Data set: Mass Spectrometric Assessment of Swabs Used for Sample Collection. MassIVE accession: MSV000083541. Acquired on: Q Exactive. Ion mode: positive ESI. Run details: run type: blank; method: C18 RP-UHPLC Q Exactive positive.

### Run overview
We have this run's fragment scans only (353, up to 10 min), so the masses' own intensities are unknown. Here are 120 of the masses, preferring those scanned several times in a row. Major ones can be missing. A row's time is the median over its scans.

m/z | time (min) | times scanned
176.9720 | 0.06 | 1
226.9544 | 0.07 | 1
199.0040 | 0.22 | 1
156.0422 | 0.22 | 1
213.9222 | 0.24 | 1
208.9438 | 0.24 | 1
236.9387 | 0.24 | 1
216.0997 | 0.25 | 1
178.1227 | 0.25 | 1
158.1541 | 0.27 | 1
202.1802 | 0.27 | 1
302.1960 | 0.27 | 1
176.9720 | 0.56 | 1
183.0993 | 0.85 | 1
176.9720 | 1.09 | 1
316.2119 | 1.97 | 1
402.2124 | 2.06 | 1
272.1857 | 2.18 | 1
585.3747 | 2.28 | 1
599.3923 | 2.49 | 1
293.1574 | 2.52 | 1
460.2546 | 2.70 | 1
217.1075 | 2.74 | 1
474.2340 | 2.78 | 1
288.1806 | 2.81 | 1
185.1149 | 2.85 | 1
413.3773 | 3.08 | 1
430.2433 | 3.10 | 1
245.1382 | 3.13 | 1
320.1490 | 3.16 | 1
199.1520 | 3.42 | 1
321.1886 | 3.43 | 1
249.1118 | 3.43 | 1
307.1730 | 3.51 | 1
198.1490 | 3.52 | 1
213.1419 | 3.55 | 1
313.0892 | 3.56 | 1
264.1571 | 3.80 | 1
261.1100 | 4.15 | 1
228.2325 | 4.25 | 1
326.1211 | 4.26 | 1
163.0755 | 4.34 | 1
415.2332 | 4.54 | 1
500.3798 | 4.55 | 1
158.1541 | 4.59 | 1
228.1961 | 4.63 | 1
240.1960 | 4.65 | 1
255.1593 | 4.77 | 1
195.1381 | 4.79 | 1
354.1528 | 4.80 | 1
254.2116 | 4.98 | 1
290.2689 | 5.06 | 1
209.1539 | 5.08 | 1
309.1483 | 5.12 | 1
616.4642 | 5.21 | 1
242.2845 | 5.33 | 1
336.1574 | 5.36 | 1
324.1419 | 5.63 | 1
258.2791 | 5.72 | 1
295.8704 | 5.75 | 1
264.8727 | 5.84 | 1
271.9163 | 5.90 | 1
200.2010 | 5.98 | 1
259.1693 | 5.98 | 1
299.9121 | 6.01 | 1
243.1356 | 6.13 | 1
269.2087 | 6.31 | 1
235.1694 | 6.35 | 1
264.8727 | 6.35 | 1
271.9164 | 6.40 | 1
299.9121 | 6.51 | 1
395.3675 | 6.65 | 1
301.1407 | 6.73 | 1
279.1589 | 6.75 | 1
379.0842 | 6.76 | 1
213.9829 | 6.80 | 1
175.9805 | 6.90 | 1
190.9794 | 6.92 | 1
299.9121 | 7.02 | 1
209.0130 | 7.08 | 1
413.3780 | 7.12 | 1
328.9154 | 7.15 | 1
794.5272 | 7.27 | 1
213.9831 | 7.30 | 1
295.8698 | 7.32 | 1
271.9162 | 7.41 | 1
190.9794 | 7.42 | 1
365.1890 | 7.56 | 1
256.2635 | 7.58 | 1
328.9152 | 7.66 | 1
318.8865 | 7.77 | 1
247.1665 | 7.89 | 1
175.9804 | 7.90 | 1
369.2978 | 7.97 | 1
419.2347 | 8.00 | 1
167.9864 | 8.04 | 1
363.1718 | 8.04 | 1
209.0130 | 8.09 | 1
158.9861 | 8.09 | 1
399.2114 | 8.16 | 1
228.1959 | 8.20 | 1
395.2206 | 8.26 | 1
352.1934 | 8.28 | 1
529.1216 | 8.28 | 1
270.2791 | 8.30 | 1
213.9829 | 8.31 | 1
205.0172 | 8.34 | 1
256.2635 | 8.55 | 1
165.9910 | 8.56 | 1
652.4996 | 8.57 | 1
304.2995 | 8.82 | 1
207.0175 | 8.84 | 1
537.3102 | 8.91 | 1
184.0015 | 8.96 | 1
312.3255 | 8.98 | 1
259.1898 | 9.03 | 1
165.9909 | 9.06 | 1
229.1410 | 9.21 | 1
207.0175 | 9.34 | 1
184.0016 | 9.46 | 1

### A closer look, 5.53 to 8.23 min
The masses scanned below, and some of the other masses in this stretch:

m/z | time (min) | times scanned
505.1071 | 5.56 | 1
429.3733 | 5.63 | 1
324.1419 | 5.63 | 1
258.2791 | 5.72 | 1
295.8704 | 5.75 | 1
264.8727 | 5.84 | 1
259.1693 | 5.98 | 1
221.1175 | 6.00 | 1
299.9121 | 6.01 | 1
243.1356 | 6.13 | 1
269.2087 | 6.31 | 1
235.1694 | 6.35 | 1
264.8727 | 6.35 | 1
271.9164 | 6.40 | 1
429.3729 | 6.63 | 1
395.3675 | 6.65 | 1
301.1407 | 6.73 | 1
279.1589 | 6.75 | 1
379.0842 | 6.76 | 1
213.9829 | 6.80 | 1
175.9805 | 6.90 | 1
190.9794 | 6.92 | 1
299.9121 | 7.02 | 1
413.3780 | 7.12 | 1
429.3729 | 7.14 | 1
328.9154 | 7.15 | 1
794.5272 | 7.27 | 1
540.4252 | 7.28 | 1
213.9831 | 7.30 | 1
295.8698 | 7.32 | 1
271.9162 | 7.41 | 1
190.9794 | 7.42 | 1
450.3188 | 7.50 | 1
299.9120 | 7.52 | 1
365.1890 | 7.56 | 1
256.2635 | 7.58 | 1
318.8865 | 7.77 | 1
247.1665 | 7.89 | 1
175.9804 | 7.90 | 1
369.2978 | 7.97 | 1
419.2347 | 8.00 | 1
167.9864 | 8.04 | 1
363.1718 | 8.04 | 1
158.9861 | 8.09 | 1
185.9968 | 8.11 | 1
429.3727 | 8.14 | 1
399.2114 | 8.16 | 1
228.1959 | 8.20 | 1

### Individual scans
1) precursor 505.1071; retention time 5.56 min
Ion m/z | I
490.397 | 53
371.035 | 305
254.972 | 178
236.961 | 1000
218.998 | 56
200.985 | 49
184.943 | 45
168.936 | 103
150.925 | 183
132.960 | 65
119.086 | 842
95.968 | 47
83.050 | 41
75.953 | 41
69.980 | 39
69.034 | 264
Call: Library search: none. Formula: undetermined.

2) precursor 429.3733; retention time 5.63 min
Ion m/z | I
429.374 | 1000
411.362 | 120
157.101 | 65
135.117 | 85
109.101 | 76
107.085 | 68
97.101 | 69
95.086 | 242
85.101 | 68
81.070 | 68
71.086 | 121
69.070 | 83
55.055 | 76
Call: The ion is C29H49O2+. Likely class: Steroids and steroid derivatives.
Peak assignments: m/z 429.374 precursor; m/z 411.362 C29H47O+ loss of H2O; m/z 157.101 C12H13+; m/z 135.117 C10H15+; m/z 109.101 C8H13+; m/z 107.085 C8H11+; m/z 97.101 C7H13+; m/z 95.086 C7H11+; m/z 85.101 C6H13+; m/z 81.070 C6H9+; m/z 71.086 C5H11+; m/z 69.070 C5H9+; m/z 55.055 C4H7+

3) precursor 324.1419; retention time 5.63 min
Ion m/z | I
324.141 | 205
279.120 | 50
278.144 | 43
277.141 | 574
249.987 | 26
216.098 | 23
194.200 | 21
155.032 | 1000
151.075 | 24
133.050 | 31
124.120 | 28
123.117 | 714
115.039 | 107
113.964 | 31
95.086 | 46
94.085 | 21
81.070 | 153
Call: Ion C14H23NNaO6+, likely [M+Na]+ of C14H23NO6; structure open. Likely class: Fatty Acyls.
Peak assignments: m/z 324.141 precursor; m/z 279.120 C13H20NaO5+ loss of CH3NO; m/z 155.032 C5H8NaO4+ loss of C9H15NO2; m/z 123.117 C9H15+; m/z 115.039 C5H7O3+; m/z 95.086 C7H11+; m/z 81.070 C6H9+

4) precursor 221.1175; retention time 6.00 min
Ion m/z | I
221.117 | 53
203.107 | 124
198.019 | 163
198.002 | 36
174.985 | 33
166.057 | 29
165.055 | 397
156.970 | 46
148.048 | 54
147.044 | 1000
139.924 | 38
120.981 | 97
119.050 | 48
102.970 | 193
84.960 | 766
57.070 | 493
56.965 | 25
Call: Ion C13H17O3+, likely [M+H]+ of C13H16O3; structure open. The call may need more than this one scan.
Structure candidates for C13H16O3 [M+H]+, most likely first: 0.34 3-(3-tert-butyl-4-hydroxyphenyl)prop-2-enoic acid, CC(C)(C)c1cc(C=CC(=O)O)ccc1O; 0.04 3-(4-butoxyphenyl)prop-2-enoic acid, CCCCOc1ccc(C=CC(=O)O)cc1; 0.04 3-(5-tert-butyl-2-hydroxyphenyl)prop-2-enoic acid, CC(C)(C)c1ccc(O)c(C=CC(=O)O)c1; 0.03 3-[4-(2-methylpropoxy)phenyl]prop-2-enoic acid, CC(C)COc1ccc(C=CC(=O)O)cc1; 0.55 something else
Peak assignments: m/z 221.117 precursor; m/z 203.107 C13H15O2+ loss of H2O; m/z 165.055 C9H9O3+ loss of C4H8; m/z 147.044 C9H7O2+ loss of C4H10O; m/z 119.050 C8H7O+ loss of C5H10O2; m/z 57.070 C4H9+ loss of C9H8O3

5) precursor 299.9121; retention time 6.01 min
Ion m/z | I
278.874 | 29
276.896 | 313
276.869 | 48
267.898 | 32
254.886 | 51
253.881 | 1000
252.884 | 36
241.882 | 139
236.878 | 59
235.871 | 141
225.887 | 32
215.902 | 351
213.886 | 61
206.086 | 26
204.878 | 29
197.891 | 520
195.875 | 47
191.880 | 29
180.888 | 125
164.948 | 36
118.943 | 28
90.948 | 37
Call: Reads as inorganic or metal-containing ion.

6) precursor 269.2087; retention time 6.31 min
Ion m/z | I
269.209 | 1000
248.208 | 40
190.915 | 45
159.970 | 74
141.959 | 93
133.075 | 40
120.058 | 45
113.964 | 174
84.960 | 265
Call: The ion is C14H30NaO3+. Another ion of the same compound would help confirm this.

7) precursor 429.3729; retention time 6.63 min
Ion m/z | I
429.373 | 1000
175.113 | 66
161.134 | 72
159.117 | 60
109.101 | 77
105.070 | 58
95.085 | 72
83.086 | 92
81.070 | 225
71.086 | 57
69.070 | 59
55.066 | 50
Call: The ion is C29H49O2+. Likely class: Steroids and steroid derivatives.
Peak assignments: m/z 429.373 precursor; m/z 175.113 C12H15O+; m/z 159.117 C12H15+; m/z 109.101 C8H13+; m/z 105.070 C8H9+; m/z 95.085 C7H11+; m/z 83.086 C6H11+; m/z 81.070 C6H9+; m/z 71.086 C5H11+; m/z 69.070 C5H9+

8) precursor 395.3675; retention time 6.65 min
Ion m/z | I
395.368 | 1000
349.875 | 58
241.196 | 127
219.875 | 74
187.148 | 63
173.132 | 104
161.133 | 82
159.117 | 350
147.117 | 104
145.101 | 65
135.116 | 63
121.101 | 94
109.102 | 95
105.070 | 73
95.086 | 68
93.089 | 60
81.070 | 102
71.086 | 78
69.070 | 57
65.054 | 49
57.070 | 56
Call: Ion C29H47+, likely [M+H-2H2O]+ of C29H50O2; structure open. Likely class: Steroids and steroid derivatives.
Structure candidates for C29H50O2 [M+H-2H2O]+, most likely first: 0.25 Ikshusterol, CCC(CCC(C)C1CCC2C3C(O)C=C4CC(O)CCC4(C)C3CCC12C)C(C)C; 0.04 CCC(CCC(C)C1CCC2C3CC4OC45CC(O)CCC5(C)C3CCC12C)C(C)C; 0.71 something else
Peak assignments: m/z 395.368 precursor; m/z 241.196 C18H25+ loss of C11H22; m/z 187.148 C14H19+; m/z 173.132 C13H17+; m/z 161.133 C12H17+; m/z 159.117 C12H15+; m/z 147.117 C11H15+; m/z 145.101 C11H13+; m/z 135.116 C10H15+; m/z 121.101 C9H13+; m/z 109.102 C8H13+; m/z 105.070 C8H9+; m/z 95.086 C7H11+; m/z 81.070 C6H9+; m/z 71.086 C5H11+; m/z 69.070 C5H9+; m/z 57.070 C4H9+

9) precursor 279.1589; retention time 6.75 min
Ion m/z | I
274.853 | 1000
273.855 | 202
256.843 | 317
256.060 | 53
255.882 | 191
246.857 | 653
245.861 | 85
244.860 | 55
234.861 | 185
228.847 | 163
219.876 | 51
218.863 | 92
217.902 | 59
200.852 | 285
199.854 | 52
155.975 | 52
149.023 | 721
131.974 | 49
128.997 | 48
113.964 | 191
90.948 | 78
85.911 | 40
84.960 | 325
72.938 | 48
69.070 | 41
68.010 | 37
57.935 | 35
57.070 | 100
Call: Ion C16H23O4+, likely [M+H]+ of C16H22O4; structure open. Much of the strong signal is not assigned to this ion.

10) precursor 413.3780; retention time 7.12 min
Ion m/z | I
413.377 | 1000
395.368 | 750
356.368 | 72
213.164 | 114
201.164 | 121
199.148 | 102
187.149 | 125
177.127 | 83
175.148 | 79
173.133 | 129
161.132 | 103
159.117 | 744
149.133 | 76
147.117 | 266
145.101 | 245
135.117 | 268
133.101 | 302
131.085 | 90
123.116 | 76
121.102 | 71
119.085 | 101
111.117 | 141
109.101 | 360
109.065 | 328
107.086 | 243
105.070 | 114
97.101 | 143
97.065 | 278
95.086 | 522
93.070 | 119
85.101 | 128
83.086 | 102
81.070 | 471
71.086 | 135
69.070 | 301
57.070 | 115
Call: The ion is C29H49O+.
Peak assignments: m/z 413.377 precursor; m/z 395.368 C29H47+ loss of H2O; m/z 213.164 C16H21+; m/z 201.164 C15H21+; m/z 199.148 C15H19+; m/z 187.149 C14H19+; m/z 177.127 C12H17O+; m/z 175.148 C13H19+; m/z 173.133 C13H17+; m/z 161.132 C12H17+; m/z 159.117 C12H15+; m/z 149.133 C11H17+; m/z 147.117 C11H15+; m/z 145.101 C11H13+; m/z 135.117 C10H15+; m/z 133.101 C10H13+; m/z 131.085 C10H11+; m/z 123.116 C9H15+; m/z 121.102 C9H13+; m/z 119.085 C9H11+; m/z 111.117 C8H15+; m/z 109.101 C8H13+; m/z 109.065 C7H9O+; m/z 107.086 C8H11+; m/z 105.070 C8H9+; m/z 97.101 C7H13+; m/z 97.065 C6H9O+; m/z 95.086 C7H11+; m/z 93.070 C7H9+; m/z 85.101 C6H13+; m/z 83.086 C6H11+; m/z 81.070 C6H9+; m/z 71.086 C5H11+; m/z 69.070 C5H9+; m/z 57.070 C4H9+

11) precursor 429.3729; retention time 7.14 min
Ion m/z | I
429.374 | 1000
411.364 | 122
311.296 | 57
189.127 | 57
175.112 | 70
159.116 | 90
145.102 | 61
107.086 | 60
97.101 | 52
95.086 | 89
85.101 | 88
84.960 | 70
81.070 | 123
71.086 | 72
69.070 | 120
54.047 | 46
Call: The ion is C29H49O2+.
Peak assignments: m/z 429.374 precursor; m/z 411.364 C29H47O+ loss of H2O; m/z 311.296 C20H39O2+ loss of C9H10; m/z 189.127 C13H17O+; m/z 175.112 C12H15O+; m/z 159.116 C12H15+; m/z 145.102 C11H13+; m/z 107.086 C8H11+; m/z 97.101 C7H13+; m/z 95.086 C7H11+; m/z 85.101 C6H13+; m/z 81.070 C6H9+; m/z 71.086 C5H11+; m/z 69.070 C5H9+

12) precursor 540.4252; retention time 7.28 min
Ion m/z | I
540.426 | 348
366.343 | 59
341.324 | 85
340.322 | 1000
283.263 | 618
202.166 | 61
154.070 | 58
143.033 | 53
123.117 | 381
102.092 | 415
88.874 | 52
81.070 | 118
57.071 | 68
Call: Ion C31H58NO6+, likely [M+H]+ of C31H57NO6; structure open. Likely class: Fatty Acyls.
Structure candidates for C31H57NO6 [M+H]+, most likely first: 0.23 CCCCCCCCCCCCCCCC(=O)OCCN1C(C)(C)CC(OC(=O)CCC(=O)O)CC1(C)C (in silico); 0.77 something else
Peak assignments: m/z 540.426 precursor; m/z 340.322 C21H42NO2+; m/z 283.263 C18H35O2+; m/z 123.117 C9H15+; m/z 102.092 C5H12NO+; m/z 81.070 C6H9+; m/z 57.071 C4H9+

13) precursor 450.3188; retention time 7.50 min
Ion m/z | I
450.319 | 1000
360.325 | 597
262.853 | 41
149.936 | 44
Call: Best ion formula, uncertain: C24H45NNaO5+.

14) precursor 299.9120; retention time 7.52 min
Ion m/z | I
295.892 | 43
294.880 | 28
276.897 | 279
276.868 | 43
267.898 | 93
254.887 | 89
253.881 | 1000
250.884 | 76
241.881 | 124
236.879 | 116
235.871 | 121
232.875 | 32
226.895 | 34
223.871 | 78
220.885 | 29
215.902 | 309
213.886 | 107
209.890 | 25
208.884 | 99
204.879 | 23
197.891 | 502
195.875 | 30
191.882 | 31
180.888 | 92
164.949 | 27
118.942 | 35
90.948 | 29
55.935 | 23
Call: Reads as inorganic or metal-containing ion.

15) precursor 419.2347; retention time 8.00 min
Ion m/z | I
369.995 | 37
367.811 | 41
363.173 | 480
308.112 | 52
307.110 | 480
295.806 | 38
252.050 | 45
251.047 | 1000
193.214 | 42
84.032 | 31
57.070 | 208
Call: The ion is C24H36O4P+. Likely class: Organic phosphoric acids and derivatives. May be an in-source fragment.
Peak assignments: m/z 363.173 C20H28O4P+ loss of C4H8; m/z 307.110 C16H20O4P+ loss of C8H16; m/z 251.047 C12H12O4P+ loss of C12H24; m/z 57.070 C4H9+

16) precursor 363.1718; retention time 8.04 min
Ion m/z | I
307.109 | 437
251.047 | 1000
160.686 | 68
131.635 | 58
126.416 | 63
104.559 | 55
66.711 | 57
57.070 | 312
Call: Ion C20H28O4P+, likely [M+H]+ of C20H27O4P; structure open.
Structure candidates for C20H27O4P [M+H]+, most likely first: 0.46 bis(4-tert-butylphenyl) hydrogen phosphate, CC(C)(C)c1ccc(OP(=O)(O)Oc2ccc(C(C)(C)C)cc2)cc1; 0.05 bis(2-tert-butylphenyl) hydrogen phosphate, CC(C)(C)c1ccccc1OP(=O)(O)Oc1ccccc1C(C)(C)C; 0.49 something else
Peak assignments: m/z 307.109 C16H20O4P+ loss of C4H8; m/z 251.047 C12H12O4P+ loss of C8H16; m/z 57.070 C4H9+

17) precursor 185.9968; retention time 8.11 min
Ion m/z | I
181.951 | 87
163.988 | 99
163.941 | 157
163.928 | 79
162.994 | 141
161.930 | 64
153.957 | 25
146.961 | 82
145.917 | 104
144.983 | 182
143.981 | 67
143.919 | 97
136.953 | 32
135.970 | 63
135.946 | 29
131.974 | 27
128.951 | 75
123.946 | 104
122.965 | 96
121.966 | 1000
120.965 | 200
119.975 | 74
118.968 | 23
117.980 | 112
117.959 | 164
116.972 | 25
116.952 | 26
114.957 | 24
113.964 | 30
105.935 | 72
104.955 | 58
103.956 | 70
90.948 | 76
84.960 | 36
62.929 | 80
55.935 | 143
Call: Reads as inorganic or metal-containing ion.

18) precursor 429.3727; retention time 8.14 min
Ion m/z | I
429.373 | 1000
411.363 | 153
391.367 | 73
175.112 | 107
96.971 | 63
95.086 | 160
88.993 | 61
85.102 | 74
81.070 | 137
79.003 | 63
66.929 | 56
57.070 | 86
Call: The ion is C29H49O2+.
Peak assignments: m/z 429.373 precursor; m/z 411.363 C29H47O+ loss of H2O; m/z 175.112 C12H15O+; m/z 95.086 C7H11+; m/z 85.102 C6H13+; m/z 81.070 C6H9+; m/z 57.070 C4H9+

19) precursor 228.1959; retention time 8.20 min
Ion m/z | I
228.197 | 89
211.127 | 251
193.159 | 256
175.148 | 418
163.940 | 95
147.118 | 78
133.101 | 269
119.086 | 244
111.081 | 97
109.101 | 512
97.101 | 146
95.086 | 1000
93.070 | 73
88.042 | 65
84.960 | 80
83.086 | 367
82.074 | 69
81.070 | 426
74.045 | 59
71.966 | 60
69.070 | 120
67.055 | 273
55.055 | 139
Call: The ion is C13H26NO2+.
Peak assignments: m/z 228.197 precursor; m/z 193.159 C13H21O+ loss of H2O + NH3; m/z 175.148 C13H19+ loss of 2 H2O + NH3; m/z 147.118 C11H15+; m/z 133.101 C10H13+; m/z 119.086 C9H11+; m/z 111.081 C7H11O+ loss of C6H15NO; m/z 109.101 C8H13+ loss of C5H13NO2; m/z 97.101 C7H13+ loss of C6H13NO2; m/z 95.086 C7H11+ loss of C6H15NO2; m/z 93.070 C7H9+; m/z 83.086 C6H11+ loss of C7H15NO2; m/z 81.070 C6H9+ loss of C7H17NO2; m/z 69.070 C5H9+ loss of C8H17NO2; m/z 67.055 C5H7+ loss of C8H19NO2; m/z 55.055 C4H7+ loss of C9H19NO2

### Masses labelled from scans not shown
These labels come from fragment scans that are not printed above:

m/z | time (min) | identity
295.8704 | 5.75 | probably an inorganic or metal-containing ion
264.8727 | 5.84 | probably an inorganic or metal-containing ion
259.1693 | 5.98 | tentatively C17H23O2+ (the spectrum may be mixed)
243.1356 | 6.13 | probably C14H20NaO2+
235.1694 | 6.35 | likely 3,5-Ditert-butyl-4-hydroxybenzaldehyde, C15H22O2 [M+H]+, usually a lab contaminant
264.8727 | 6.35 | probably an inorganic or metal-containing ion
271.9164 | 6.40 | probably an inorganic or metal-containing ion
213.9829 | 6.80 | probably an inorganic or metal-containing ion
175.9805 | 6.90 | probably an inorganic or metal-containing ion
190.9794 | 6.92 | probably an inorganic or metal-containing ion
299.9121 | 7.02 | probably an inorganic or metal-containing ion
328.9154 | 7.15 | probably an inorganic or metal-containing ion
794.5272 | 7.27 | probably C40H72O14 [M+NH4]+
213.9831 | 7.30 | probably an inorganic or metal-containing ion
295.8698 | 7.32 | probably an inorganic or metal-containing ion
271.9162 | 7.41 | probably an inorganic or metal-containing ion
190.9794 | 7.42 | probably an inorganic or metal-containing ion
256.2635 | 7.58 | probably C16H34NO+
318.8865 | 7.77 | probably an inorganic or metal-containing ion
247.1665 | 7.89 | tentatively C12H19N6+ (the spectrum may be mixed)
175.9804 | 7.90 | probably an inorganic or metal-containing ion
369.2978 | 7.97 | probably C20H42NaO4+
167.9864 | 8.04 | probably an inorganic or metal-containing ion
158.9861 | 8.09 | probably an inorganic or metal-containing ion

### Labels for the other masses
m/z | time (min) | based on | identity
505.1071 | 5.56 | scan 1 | no label
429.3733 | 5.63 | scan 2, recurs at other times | C29H49O2+ (perhaps background, or a peak's tail)
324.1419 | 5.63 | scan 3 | probably C14H23NO6 [M+Na]+
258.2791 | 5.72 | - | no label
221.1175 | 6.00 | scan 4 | probably C13H16O3 [M+H]+
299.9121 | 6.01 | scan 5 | probably an inorganic or metal-containing ion
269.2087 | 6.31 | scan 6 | probably C14H30NaO3+
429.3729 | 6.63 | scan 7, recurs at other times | C29H49O2+ (perhaps background, or a peak's tail)
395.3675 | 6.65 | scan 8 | probably C29H50O2 [M+H-2H2O]+
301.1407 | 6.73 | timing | probably [M+Na]+ of the molecule that gives 279.1589 (C16H22O4)
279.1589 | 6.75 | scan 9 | probably C16H22O4 [M+H]+ (the spectrum may be mixed)
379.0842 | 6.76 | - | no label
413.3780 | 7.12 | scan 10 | C29H49O+
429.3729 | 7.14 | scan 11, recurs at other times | C29H49O2+ (perhaps background, or a peak's tail)
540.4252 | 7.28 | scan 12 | probably C31H57NO6 [M+H]+
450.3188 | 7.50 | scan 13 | tentatively C24H45NNaO5+
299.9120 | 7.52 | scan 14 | probably an inorganic or metal-containing ion
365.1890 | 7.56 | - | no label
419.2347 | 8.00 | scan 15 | C24H36O4P+
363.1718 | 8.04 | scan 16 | probably C20H27O4P [M+H]+
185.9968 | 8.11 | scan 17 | probably an inorganic or metal-containing ion
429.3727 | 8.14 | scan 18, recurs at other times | C29H49O2+ (perhaps background, or a peak's tail)
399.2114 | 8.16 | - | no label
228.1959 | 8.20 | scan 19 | C13H26NO2+

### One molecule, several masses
- At 6.75 min, 2 masses probably come from one molecule, C16H22O4: 279.1589 [M+H]+ and 301.1407 [M+Na]+.